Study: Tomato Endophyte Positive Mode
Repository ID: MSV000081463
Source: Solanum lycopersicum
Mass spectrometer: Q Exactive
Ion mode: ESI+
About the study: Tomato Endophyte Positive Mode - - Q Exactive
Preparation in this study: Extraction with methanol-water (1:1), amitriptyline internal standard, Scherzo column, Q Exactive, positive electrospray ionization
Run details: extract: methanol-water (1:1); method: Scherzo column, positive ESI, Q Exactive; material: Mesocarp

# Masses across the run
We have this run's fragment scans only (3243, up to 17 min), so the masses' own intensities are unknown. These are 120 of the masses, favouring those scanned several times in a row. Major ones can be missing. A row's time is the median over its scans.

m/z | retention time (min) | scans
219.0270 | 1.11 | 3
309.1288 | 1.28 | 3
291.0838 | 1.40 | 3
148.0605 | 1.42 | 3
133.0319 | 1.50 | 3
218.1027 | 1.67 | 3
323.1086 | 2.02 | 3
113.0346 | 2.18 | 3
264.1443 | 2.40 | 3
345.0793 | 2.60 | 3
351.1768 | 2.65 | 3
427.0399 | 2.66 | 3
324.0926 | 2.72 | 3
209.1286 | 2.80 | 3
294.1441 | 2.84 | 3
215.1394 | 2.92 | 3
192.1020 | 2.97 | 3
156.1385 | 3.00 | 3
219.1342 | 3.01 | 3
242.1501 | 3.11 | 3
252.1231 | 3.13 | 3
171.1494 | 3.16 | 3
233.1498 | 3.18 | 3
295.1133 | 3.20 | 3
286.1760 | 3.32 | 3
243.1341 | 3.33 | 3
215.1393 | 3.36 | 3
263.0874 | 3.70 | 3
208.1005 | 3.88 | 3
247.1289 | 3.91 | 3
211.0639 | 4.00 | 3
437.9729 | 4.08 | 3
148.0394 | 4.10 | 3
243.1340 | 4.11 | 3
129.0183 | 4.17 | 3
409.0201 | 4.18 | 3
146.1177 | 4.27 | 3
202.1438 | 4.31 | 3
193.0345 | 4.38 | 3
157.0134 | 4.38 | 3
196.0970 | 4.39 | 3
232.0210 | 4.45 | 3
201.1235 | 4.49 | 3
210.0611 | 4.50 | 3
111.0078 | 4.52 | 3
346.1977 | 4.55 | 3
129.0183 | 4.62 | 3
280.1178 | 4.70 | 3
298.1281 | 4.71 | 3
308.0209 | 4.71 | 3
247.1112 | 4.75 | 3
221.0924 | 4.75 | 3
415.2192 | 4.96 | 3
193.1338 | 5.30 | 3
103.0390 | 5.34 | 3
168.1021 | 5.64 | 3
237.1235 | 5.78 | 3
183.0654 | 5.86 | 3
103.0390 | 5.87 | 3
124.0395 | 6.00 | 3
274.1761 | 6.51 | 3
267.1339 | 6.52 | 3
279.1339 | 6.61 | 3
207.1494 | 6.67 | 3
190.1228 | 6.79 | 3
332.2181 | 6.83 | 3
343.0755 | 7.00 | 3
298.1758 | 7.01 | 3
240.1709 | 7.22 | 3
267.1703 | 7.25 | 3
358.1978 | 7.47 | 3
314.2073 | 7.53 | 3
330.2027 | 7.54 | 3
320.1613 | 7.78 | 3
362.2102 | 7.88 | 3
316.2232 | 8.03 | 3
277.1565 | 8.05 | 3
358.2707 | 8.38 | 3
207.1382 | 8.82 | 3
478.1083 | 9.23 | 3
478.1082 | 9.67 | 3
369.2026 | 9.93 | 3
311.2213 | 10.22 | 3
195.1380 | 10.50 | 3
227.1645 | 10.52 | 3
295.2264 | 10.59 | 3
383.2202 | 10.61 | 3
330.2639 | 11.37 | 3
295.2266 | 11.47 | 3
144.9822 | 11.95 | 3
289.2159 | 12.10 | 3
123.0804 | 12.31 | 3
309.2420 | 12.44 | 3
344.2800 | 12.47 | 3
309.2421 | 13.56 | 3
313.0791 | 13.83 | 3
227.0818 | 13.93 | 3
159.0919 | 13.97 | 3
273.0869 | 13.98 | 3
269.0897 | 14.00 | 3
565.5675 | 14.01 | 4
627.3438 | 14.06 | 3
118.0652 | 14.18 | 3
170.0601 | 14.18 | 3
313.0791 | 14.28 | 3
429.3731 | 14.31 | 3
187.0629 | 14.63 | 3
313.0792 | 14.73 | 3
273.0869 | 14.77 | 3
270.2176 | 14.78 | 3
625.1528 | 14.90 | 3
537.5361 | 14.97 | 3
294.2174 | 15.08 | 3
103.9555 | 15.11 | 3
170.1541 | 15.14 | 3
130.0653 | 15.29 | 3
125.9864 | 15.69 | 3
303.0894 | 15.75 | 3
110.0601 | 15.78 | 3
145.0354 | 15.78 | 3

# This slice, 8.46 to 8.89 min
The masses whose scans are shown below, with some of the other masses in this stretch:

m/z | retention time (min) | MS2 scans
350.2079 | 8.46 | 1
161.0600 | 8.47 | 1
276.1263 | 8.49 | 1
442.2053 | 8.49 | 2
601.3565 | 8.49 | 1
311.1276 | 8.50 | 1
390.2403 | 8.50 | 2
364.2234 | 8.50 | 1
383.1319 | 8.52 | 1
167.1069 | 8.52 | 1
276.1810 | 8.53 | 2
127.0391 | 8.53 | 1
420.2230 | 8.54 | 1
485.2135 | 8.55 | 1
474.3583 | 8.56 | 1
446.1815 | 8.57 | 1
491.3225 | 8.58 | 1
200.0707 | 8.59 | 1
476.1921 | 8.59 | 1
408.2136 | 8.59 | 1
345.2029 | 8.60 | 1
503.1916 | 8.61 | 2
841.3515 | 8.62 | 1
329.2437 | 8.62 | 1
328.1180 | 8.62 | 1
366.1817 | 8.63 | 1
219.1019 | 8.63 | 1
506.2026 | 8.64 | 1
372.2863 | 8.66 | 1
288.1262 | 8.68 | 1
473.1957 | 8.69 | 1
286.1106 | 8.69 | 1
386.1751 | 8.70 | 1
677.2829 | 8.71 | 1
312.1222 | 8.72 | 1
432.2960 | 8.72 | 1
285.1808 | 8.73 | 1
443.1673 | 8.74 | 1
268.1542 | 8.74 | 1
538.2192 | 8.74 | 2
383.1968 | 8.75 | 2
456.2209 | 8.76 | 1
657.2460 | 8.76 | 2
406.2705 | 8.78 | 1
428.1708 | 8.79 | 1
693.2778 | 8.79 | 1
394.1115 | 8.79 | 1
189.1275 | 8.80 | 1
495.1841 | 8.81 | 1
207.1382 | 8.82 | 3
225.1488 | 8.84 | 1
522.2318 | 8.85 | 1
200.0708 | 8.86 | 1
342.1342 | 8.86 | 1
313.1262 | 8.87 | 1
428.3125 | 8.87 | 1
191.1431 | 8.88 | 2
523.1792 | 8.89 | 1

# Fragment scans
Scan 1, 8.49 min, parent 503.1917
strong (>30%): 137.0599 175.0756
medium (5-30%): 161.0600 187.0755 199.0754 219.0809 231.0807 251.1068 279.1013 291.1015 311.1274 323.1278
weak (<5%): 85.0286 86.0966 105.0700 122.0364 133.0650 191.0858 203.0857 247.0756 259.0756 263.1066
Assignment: [M+H-H2O]+, C26H32O11, COc1cc(C2Oc3c(OC)cc(C=CCO)cc3C2CO)ccc1OC1OC(CO)C(O)C(O)C1O, Dehydrodiconiferyl alcohol 4-O-beta-D-glucopyranoside [level 2] Isomers are not excluded.
Fragment ions:
323.1278 C20H19O4+
311.1274 C19H19O4+
291.1015 C19H15O3+
279.1013 C18H15O3+
263.1066 C18H15O2+
259.0756 C18H11O2+
251.1068 C17H15O2+
247.0756 C17H11O2+
231.0807 C17H11O+
219.0809 C16H11O+
203.0857 C16H11+
199.0754 C13H11O2+
191.0858 C15H11+
187.0755 C12H11O2+
175.0756 C11H11O2+
161.0600 C10H9O2+
137.0599 C8H9O2+
133.0650 C9H9O+
105.0700 C8H9+
85.0286 C4H5O2+

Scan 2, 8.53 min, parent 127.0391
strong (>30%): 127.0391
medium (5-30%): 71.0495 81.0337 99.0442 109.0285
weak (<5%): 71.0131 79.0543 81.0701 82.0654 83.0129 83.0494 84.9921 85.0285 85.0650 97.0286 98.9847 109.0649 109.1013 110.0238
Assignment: Ion formula C6H7O3+; adduct and structure open.
Fragment ions:
127.0391 precursor
109.0285 C6H5O2+ (loss of H2O)
99.0442 C5H7O2+ (loss of CO)
97.0286 C5H5O2+ (loss of CH2O)
85.0285 C4H5O2+ (loss of C2H2O)
84.9921 C3HO3+ (loss of C3H6)
81.0337 C5H5O+ (loss of CH2O2)
71.0495 C4H7O+ (loss of C2O2)

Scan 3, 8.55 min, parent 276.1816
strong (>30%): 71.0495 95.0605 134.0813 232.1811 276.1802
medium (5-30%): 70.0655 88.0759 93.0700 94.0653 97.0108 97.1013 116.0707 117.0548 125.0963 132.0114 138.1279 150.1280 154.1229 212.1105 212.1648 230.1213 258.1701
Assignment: Ion C13H26NO5+, likely [M+H]+ of C13H25NO5; structure open. Class: Carboxylic acids and derivatives.
Fragment ions:
276.1802 precursor
258.1701 C13H24NO4+ (loss of H2O)
212.1648 C12H22NO2+ (loss of CH2O2 + H2O)
154.1229 C9H16NO+
150.1280 C10H16N+
138.1279 C9H16N+
134.0813 C5H12NO3+
125.0963 C8H13O+
117.0548 C5H9O3+
116.0707 C5H10NO2+
97.1013 C7H13+
94.0653 C6H8N+
93.0700 C7H9+
88.0759 C4H10NO+
71.0495 C4H7O+
70.0655 C4H8N+

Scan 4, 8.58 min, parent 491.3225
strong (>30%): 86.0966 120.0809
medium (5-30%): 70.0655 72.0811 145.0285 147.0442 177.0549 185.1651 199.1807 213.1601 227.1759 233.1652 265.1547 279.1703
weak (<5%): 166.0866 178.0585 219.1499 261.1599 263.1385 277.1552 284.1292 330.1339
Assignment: Ion C26H43N4O5+, likely [M+H]+ of C26H42N4O5; structure open.
Fragment ions:
279.1703 C15H23N2O3+
265.1547 C14H21N2O3+
263.1385 C14H19N2O3+
261.1599 C15H21N2O2+
233.1652 C14H21N2O+
227.1759 C12H23N2O2+
219.1499 C13H19N2O+
213.1601 C11H21N2O2+
199.1807 C11H23N2O+
185.1651 C10H21N2O+
177.0549 C10H9O3+
147.0442 C9H7O2+
145.0285 C9H5O2+
120.0809 C8H10N+
86.0966 C5H12N+
72.0811 C4H10N+
70.0655 C4H8N+
Structure candidates for C26H42N4O5 [M+H]+, most likely first:
CC(C)CC(N)C(=O)NC(CC(C)C)C(=O)NC(C(=O)NC(Cc1ccccc1)C(=O)O)C(C)C, p=0.12
CCC(C)C(NC(=O)C(N)CC(C)C)C(=O)NC(C(=O)NC(Cc1ccccc1)C(=O)O)C(C)C (in silico), p=0.03
not listed, p=0.85

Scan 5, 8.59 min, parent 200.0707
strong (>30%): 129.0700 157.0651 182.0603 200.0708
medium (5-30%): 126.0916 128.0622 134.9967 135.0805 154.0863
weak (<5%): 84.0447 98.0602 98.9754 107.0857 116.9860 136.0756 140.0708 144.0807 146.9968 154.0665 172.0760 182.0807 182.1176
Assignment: Ion C12H10NO2+, likely [M+H]+ of C12H9NO2; structure open.
Fragment ions:
200.0708 precursor
182.0603 C12H8NO+ (loss of H2O)
172.0760 C11H10NO+ (loss of CO)
157.0651 C11H9O+ (loss of HNCO)
129.0700 C10H9+ (loss of C2HNO2)

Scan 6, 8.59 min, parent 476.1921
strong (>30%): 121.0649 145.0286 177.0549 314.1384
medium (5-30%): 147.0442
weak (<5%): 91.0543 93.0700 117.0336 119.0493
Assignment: Ion C24H30NO9+, likely [M+H]+ of C24H29NO9; structure open.
Fragment ions:
314.1384 C18H20NO4+
177.0549 C10H9O3+
147.0442 C9H7O2+
145.0286 C9H5O2+
121.0649 C8H9O+
117.0336 C8H5O+
Structure candidates for C24H29NO9 [M+H]+, most likely first:
COc1cc(C=CC(=O)NCCc2ccc(O)cc2)ccc1OC1OC(CO)C(O)C(O)C1O, p=0.47
N-feruloyl tyramine-4-O-glucoside, COc1cc(C=CC(=O)NCCc2ccc(OC3OC(CO)C(O)C(O)C3O)cc2)ccc1O, p=0.30
not listed, p=0.23

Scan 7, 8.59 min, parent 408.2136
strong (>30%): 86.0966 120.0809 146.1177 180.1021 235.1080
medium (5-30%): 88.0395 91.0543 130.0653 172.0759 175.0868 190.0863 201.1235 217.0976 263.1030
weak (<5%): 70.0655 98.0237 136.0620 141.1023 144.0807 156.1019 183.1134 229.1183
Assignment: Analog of 3-amino-4-((1-methoxy-1-oxo-3-phenylpropan-2-yl)amino)-2-oxobutanoic acid (COC(=O)C(Cc1ccccc1)NCC(N)C(=O)C(=O)O); mass difference +113.0841, +C6H11NO. Likely C20H29N3O6, observed as [M+H]+. The formula is firmer than the structure.
Fragment ions:
263.1030 C13H15N2O4+
235.1080 C12H15N2O3+
217.0976 C12H13N2O2+
201.1235 C9H17N2O3+
190.0863 C11H12NO2+
183.1134 C9H15N2O2+
180.1021 C10H14NO2+
175.0868 C10H11N2O+
172.0759 C11H10NO+
144.0807 C10H10N+
130.0653 C9H8N+
120.0809 C8H10N+
98.0237 C4H4NO2+
91.0543 C7H7+
88.0395 C3H6NO2+

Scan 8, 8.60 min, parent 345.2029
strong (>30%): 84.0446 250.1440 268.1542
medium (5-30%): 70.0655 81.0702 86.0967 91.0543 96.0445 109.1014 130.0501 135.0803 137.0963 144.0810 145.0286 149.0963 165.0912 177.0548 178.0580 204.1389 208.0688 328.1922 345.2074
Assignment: Ion formula C16H29N2O6+; adduct and structure open.
Fragment ions:
268.1542 C14H22NO4+ (loss of C2H7NO2)
250.1440 C14H20NO3+
204.1389 C13H18NO+
177.0548 C10H9O3+
165.0912 C10H13O2+
149.0963 C10H13O+
145.0286 C9H5O2+
144.0810 C10H10N+
137.0963 C9H13O+
135.0803 C9H11O+
130.0501 C5H8NO3+
109.1014 C8H13+
96.0445 C5H6NO+
91.0543 C7H7+
86.0967 C5H12N+
84.0446 C4H6NO+
81.0702 C6H9+
70.0655 C4H8N+

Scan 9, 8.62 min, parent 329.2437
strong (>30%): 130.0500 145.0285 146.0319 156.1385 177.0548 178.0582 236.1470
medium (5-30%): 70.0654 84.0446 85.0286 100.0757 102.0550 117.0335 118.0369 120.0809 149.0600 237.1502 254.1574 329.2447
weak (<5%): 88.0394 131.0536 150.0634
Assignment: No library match. No confident formula. Fragments with one fitting formula: 156.1385 C9H18NO+, 130.0500 C5H8NO3+, 120.0809 C8H10N+, 102.0550 C4H8NO2+, 100.0757 C5H10NO+, 85.0286 C4H5O2+, 84.0446 C4H6NO+, 70.0654 C4H8N+.

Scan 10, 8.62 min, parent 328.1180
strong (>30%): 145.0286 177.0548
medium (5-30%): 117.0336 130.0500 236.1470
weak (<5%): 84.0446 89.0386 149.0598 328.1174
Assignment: Ion formula C18H18NO5+; adduct and structure open.
Fragment ions:
328.1174 precursor
177.0548 C10H9O3+
149.0598 C9H9O2+
145.0286 C9H5O2+
130.0500 C5H8NO3+
117.0336 C8H5O+

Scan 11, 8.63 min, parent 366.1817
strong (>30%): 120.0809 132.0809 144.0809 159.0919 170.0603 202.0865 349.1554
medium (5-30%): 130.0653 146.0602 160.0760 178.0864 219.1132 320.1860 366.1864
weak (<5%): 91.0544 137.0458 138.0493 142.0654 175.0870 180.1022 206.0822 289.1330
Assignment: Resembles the [M+H]+ spectrum of Trp-Phe (NC(Cc1c[nH]c2ccccc12)C(=O)NC(Cc1ccccc1)C(=O)O, m/z 352.1656); the precursor differs by +CH2. So [M+H]+ of C21H23N3O3. Probably one more CH2 (methylated form or homolog); the site is not known. The scaffold is a hypothesis.
Fragment ions:
349.1554 C21H21N2O3+ (loss of NH3)
289.1330 C19H17N2O+ (loss of C2H7NO2)
206.0822 C11H12NO3+
202.0865 C12H12NO2+
180.1022 C10H14NO2+
175.0870 C10H11N2O+
170.0603 C11H8NO+
160.0760 C10H10NO+
159.0919 C10H11N2+
146.0602 C9H8NO+
144.0809 C10H10N+
142.0654 C10H8N+
132.0809 C9H10N+
130.0653 C9H8N+
120.0809 C8H10N+

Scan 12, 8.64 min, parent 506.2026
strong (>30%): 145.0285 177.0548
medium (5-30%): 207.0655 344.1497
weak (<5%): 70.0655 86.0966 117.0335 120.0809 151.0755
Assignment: Ion C25H32NO10+, likely [M+H]+ of C25H31NO10; structure open.
Fragment ions:
344.1497 C19H22NO5+
207.0655 C11H11O4+
177.0548 C10H9O3+
145.0285 C9H5O2+
117.0335 C8H5O+
86.0966 C5H12N+
Structure candidates for C25H31NO10 [M+H]+, most likely first:
Cimicifugamide, COc1cc(CCNC(=O)C=Cc2ccc(OC3OC(CO)C(O)C(O)C3O)c(OC)c2)ccc1O, p=0.28
COc1cc(C=CC(=O)NCCc2ccc(OC3OC(CO)C(O)C(O)C3O)c(OC)c2)ccc1O (in silico), p=0.13
not listed, p=0.59

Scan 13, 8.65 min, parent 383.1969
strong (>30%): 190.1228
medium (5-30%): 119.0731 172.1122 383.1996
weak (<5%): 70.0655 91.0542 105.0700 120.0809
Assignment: Ion C22H27N2O4+, likely [M+H]+ of C22H26N2O4; structure open.
Fragment ions:
383.1996 precursor
190.1228 C12H16NO+
172.1122 C12H14N+
120.0809 C8H10N+
119.0731 C8H9N+•

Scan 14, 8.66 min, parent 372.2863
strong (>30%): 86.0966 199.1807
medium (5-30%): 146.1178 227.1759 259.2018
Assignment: Ion C19H38N3O4+, likely [M+H]+ of C19H37N3O4; structure open.
Fragment ions:
259.2018 C13H27N2O3+
227.1759 C12H23N2O2+
199.1807 C11H23N2O+
146.1178 C7H16NO2+
86.0966 C5H12N+

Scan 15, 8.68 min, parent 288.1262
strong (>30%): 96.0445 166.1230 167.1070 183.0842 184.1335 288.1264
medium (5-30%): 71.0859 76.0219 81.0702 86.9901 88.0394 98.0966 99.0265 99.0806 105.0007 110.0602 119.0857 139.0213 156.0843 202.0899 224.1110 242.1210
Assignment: Ion formula C13H22NO4S+; adduct and structure open.
Fragment ions:
288.1264 precursor
242.1210 C12H20NO2S+ (loss of CH2O2)
224.1110 C12H18NOS+ (loss of CH2O2 + H2O)
202.0899 C9H16NO2S+ (loss of C4H6O2)
184.1335 C10H18NO2+
183.0842 C10H15OS+
167.1070 C10H15O2+
166.1230 C10H16NO+
156.0843 C8H14NS+
139.0213 C7H7OS+
119.0857 C9H11+
110.0602 C6H8NO+
105.0007 C3H5O2S+
99.0806 C6H11O+
99.0265 C5H7S+
98.0966 C6H12N+
96.0445 C5H6NO+
88.0394 C3H6NO2+
86.9901 C3H3OS+
81.0702 C6H9+
76.0219 C2H6NS+
71.0859 C5H11+

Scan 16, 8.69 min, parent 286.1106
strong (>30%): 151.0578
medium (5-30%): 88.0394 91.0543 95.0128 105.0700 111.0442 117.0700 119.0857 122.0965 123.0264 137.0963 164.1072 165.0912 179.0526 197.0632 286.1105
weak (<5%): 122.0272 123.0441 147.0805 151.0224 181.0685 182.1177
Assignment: Ion formula probably C13H20NO4S+.
Fragment ions:
286.1105 precursor
197.0632 C10H13O2S+ (loss of C3H7NO2)
182.1177 C10H16NO2+
181.0685 C10H13OS+
179.0526 C10H11OS+
165.0912 C10H13O2+
164.1072 C10H14NO+
151.0578 C9H11S+
147.0805 C10H11O+
137.0963 C9H13O+
123.0264 C7H7S+
122.0965 C8H12N+
119.0857 C9H11+
117.0700 C9H9+
111.0442 C6H7O2+
105.0700 C8H9+
95.0128 C5H3O2+
91.0543 C7H7+
88.0394 C3H6NO2+

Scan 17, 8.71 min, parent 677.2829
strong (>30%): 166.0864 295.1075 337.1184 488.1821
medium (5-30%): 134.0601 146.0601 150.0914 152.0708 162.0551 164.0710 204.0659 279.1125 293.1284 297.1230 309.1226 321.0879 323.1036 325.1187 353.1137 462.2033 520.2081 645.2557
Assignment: Ion C35H41N4O10+, likely [M+H]+ of C35H40N4O10; structure open.
Fragment ions:
645.2557 C34H37N4O9+ (loss of CH4O)
520.2081 C28H30N3O7+
488.1821 C27H26N3O6+
462.2033 C26H28N3O5+
353.1137 C19H17N2O5+
337.1184 C19H17N2O4+
325.1187 C18H17N2O4+
323.1036 C18H15N2O4+
321.0879 C18H13N2O4+
309.1226 C18H17N2O3+
297.1230 C17H17N2O3+
295.1075 C17H15N2O3+
293.1284 C18H17N2O2+
279.1125 C17H15N2O2+
204.0659 C11H10NO3+
166.0864 C9H12NO2+
164.0710 C9H10NO2+
162.0551 C9H8NO2+
152.0708 C8H10NO2+
150.0914 C9H12NO+
146.0601 C9H8NO+
134.0601 C8H8NO+
Structure candidates for C35H40N4O10 [M+H]+, most likely first:
CCc1c(Cc2[nH]c3c(c2C)C(=O)C(C(=O)OC)C3c2[nH]c(CC3NC(=O)C(C(O)CO)=C3C)c(C)c2CCC(=O)O)[nH]c(C=O)c1C=O (in silico), p=0.15
not listed, p=0.85

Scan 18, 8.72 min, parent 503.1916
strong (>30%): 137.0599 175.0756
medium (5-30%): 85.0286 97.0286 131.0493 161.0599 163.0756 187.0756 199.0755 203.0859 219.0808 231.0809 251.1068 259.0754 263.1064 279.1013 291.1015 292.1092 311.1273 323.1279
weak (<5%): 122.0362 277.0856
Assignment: Ion formula C26H31O10+; adduct and structure open.
Fragment ions:
323.1279 C20H19O4+
311.1273 C19H19O4+
291.1015 C19H15O3+
279.1013 C18H15O3+
263.1064 C18H15O2+
259.0754 C18H11O2+
251.1068 C17H15O2+
231.0809 C17H11O+
219.0808 C16H11O+
203.0859 C16H11+
199.0755 C13H11O2+
187.0756 C12H11O2+
175.0756 C11H11O2+
163.0756 C10H11O2+
161.0599 C10H9O2+
137.0599 C8H9O2+
131.0493 C9H7O+
97.0286 C5H5O2+
85.0286 C4H5O2+

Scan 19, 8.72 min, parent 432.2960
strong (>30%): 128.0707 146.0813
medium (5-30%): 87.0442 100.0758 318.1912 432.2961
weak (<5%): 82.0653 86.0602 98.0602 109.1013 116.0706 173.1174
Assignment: Ion formula probably C22H42NO7+.
Fragment ions:
432.2961 precursor
318.1912 C15H28NO6+
146.0813 C6H12NO3+
128.0707 C6H10NO2+
100.0758 C5H10NO+
98.0602 C5H8NO+
87.0442 C4H7O2+

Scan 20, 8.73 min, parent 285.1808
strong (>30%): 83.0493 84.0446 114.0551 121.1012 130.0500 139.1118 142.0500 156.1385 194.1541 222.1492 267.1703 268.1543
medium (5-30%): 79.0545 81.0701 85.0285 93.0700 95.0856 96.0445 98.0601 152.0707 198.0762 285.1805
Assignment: Ion C14H25N2O4+, likely [M+H]+ of C14H24N2O4; structure open.
Fragment ions:
285.1805 precursor
268.1543 C14H22NO4+ (loss of NH3)
267.1703 C14H23N2O3+ (loss of H2O)
222.1492 C13H20NO2+ (loss of CH5NO2)
198.0762 C9H12NO4+ (loss of C5H13N)
194.1541 C12H20NO+ (loss of C2H5NO3)
156.1385 C9H18NO+
152.0707 C8H10NO2+
142.0500 C6H8NO3+
139.1118 C9H15O+
130.0500 C5H8NO3+
121.1012 C9H13+
114.0551 C5H8NO2+
98.0601 C5H8NO+
96.0445 C5H6NO+
95.0856 C7H11+
93.0700 C7H9+
85.0285 C4H5O2+
84.0446 C4H6NO+
83.0493 C5H7O+
81.0701 C6H9+
79.0545 C6H7+
Structure candidates for C14H24N2O4 [M+H]+, most likely first:
CCCCCC=CC(=O)CNC(CCC(N)=O)C(=O)O (in silico), p=0.12
not listed, p=0.88

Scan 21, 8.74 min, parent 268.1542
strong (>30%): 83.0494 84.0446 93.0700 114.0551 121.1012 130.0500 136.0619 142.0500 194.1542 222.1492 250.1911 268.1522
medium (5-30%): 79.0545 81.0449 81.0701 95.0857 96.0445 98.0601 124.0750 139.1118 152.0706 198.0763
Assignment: Appears at about the same time as scan 20, and together they fit one molecule, C14H24N2O4, as [M+H]+ there and [M+H-NH3]+ here. So this ion is probably C14H22NO4+.
Fragment ions:
268.1522 precursor
222.1492 C13H20NO2+ (loss of CH2O2)
198.0763 C9H12NO4+ (loss of C5H10)
194.1542 C12H20NO+ (loss of C2H2O3)
152.0706 C8H10NO2+
142.0500 C6H8NO3+
139.1118 C9H15O+
130.0500 C5H8NO3+
124.0750 C7H10NO+
121.1012 C9H13+
114.0551 C5H8NO2+
98.0601 C5H8NO+
96.0445 C5H6NO+
95.0857 C7H11+
93.0700 C7H9+
84.0446 C4H6NO+
83.0494 C5H7O+
81.0701 C6H9+
79.0545 C6H7+

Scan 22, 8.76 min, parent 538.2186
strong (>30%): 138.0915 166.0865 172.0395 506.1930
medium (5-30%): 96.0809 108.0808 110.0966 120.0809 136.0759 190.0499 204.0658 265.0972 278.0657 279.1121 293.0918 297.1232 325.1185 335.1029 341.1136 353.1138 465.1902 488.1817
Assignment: Ion C28H32N3O8+, likely [M+H]+ of C28H31N3O8; structure open.
Fragment ions:
506.1930 C27H28N3O7+ (loss of CH4O)
488.1817 C27H26N3O6+
465.1902 C27H29O7+ (loss of CH3N3O)
353.1138 C19H17N2O5+
341.1136 C18H17N2O5+
335.1029 C19H15N2O4+
325.1185 C18H17N2O4+
297.1232 C17H17N2O3+
293.0918 C17H13N2O3+
279.1121 C17H15N2O2+
278.0657 C13H12NO6+
265.0972 C16H13N2O2+
204.0658 C11H10NO3+
190.0499 C10H8NO3+
172.0395 C10H6NO2+
166.0865 C9H12NO2+
138.0915 C8H12NO+
136.0759 C8H10NO+
120.0809 C8H10N+
110.0966 C7H12N+
108.0808 C7H10N+
96.0809 C6H10N+

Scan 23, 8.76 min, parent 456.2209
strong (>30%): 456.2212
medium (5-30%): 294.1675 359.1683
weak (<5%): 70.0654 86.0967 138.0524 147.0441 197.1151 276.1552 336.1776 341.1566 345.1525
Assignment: Ion C20H35NNaO9+, likely [M+Na]+ of C20H35NO9; structure open.
Fragment ions:
456.2212 precursor
359.1683 C15H28NaO8+ (loss of C5H7NO)
341.1566 C15H26NaO7+
294.1675 C14H25NNaO4+
197.1151 C9H18NaO3+
138.0524 C5H9NNaO2+
86.0967 C5H12N+
70.0654 C4H8N+

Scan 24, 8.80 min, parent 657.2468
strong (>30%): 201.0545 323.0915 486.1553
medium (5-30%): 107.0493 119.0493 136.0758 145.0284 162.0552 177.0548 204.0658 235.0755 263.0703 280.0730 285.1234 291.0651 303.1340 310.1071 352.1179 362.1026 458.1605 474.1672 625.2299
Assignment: Ion C36H37N2O10+, likely [M+H]+ of C36H36N2O10; structure open.
Fragment ions:
486.1553 C28H24NO7+
458.1605 C27H24NO6+
362.1026 C21H16NO5+
352.1179 C20H18NO5+
323.0915 C19H15O5+
310.1071 C18H16NO4+
303.1340 C16H19N2O4+
291.0651 C18H11O4+
285.1234 C16H17N2O3+
263.0703 C17H11O3+
235.0755 C16H11O2+
204.0658 C11H10NO3+
201.0545 C12H9O3+
177.0548 C10H9O3+
162.0552 C9H8NO2+
145.0284 C9H5O2+
136.0758 C8H10NO+
119.0493 C8H7O+
107.0493 C7H7O+
Structure candidates for C36H36N2O10 [M+H]+, most likely first:
COc1cc(C2c3cc(O)c(OC)cc3C=C(C(=O)NCC(O)c3ccc(O)cc3)C2C(=O)NCC(O)c2ccc(O)cc2)ccc1O (in silico), p=0.09
COc1cc(C2Oc3c(OC)cc(C=CC(=O)NCC(O)c4ccc(O)cc4)cc3C2C(=O)NCC(O)c2ccc(O)cc2)ccc1O (in silico), p=0.04
not listed, p=0.87

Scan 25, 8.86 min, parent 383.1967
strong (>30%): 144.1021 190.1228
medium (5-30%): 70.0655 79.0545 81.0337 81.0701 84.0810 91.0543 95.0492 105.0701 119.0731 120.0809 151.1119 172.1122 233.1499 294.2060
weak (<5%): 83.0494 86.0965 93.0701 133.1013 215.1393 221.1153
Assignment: Ion C22H27N2O4+, likely [M+H]+ of C22H26N2O4; structure open.
Fragment ions:
233.1499 C10H21N2O4+
190.1228 C12H16NO+
172.1122 C12H14N+
151.1119 C10H15O+
144.1021 C7H14NO2+
120.0809 C8H10N+
119.0731 C8H9N+•
105.0701 C8H9+
95.0492 C6H7O+
93.0701 C7H9+
91.0543 C7H7+
86.0965 C5H12N+
84.0810 C5H10N+
83.0494 C5H7O+
81.0701 C6H9+
81.0337 C5H5O+
79.0545 C6H7+
70.0655 C4H8N+

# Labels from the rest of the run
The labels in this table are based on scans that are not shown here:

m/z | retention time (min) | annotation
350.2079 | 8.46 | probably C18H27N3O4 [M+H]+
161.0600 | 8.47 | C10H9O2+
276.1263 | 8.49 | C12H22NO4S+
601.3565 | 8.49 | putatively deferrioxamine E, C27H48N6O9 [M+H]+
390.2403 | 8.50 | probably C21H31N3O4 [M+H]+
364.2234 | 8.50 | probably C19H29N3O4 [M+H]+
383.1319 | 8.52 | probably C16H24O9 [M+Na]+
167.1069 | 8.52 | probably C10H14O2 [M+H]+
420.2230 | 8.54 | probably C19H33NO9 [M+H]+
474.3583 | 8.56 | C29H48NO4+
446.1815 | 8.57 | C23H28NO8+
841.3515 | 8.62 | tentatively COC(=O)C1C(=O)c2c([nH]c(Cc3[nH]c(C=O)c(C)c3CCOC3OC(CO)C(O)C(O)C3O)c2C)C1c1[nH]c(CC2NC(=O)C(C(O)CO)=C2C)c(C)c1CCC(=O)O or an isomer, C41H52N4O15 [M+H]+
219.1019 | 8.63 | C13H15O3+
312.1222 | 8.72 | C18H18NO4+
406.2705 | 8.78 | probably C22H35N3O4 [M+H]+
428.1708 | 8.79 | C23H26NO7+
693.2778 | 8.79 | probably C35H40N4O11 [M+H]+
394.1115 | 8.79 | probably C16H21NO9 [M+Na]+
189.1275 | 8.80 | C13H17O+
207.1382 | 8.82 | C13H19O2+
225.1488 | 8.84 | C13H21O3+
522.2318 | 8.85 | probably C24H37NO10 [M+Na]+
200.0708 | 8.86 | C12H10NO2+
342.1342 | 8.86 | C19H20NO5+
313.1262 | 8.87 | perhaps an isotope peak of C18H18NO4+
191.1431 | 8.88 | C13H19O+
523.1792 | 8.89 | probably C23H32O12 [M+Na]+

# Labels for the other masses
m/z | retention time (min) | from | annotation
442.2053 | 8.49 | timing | probably [M+Na]+ of the molecule that gives 420.2230 (C19H33NO9)
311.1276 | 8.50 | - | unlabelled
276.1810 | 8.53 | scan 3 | probably C13H25NO5 [M+H]+
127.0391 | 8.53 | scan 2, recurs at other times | C6H7O3+ (perhaps background, or a peak's tail)
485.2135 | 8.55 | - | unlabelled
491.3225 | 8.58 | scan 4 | probably C26H42N4O5 [M+H]+
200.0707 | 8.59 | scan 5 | probably C12H9NO2 [M+H]+
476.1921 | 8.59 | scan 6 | probably C24H29NO9 [M+H]+
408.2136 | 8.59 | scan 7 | probably C20H29N3O6 [M+H]+
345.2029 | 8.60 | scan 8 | C16H29N2O6+
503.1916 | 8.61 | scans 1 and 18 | putatively Dehydrodiconiferyl alcohol 4-O-beta-D-glucopyranoside or an isomer, C26H32O11 [M+H-H2O]+
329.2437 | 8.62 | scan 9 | unlabelled
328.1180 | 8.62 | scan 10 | C18H18NO5+
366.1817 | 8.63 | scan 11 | probably C21H23N3O3 [M+H]+
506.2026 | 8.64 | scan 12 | probably C25H31NO10 [M+H]+
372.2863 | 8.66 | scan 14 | probably C19H37N3O4 [M+H]+
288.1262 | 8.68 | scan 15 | C13H22NO4S+
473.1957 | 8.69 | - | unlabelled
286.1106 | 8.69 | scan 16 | tentatively C13H20NO4S+
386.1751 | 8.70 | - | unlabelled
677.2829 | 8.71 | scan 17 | probably C35H40N4O10 [M+H]+
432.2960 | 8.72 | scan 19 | tentatively C22H42NO7+
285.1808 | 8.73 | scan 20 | probably C14H24N2O4 [M+H]+
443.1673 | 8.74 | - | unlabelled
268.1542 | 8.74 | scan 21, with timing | probably [M+H-NH3]+ of the molecule that gives 285.1808 (C14H24N2O4)
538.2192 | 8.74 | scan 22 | probably C28H31N3O8 [M+H]+
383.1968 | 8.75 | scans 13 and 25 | probably C22H26N2O4 [M+H]+
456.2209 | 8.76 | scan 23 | probably C20H35NO9 [M+Na]+
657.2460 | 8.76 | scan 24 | probably C36H36N2O10 [M+H]+
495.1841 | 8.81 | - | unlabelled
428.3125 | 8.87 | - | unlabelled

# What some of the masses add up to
- At 8.54 min, 2 masses probably come from one molecule, C19H33NO9: 420.2230 [M+H]+ and 442.2053 [M+Na]+.
- At 8.73 min, 2 masses probably come from one molecule, C14H24N2O4: 285.1808 [M+H]+ and 268.1542 [M+H-NH3]+.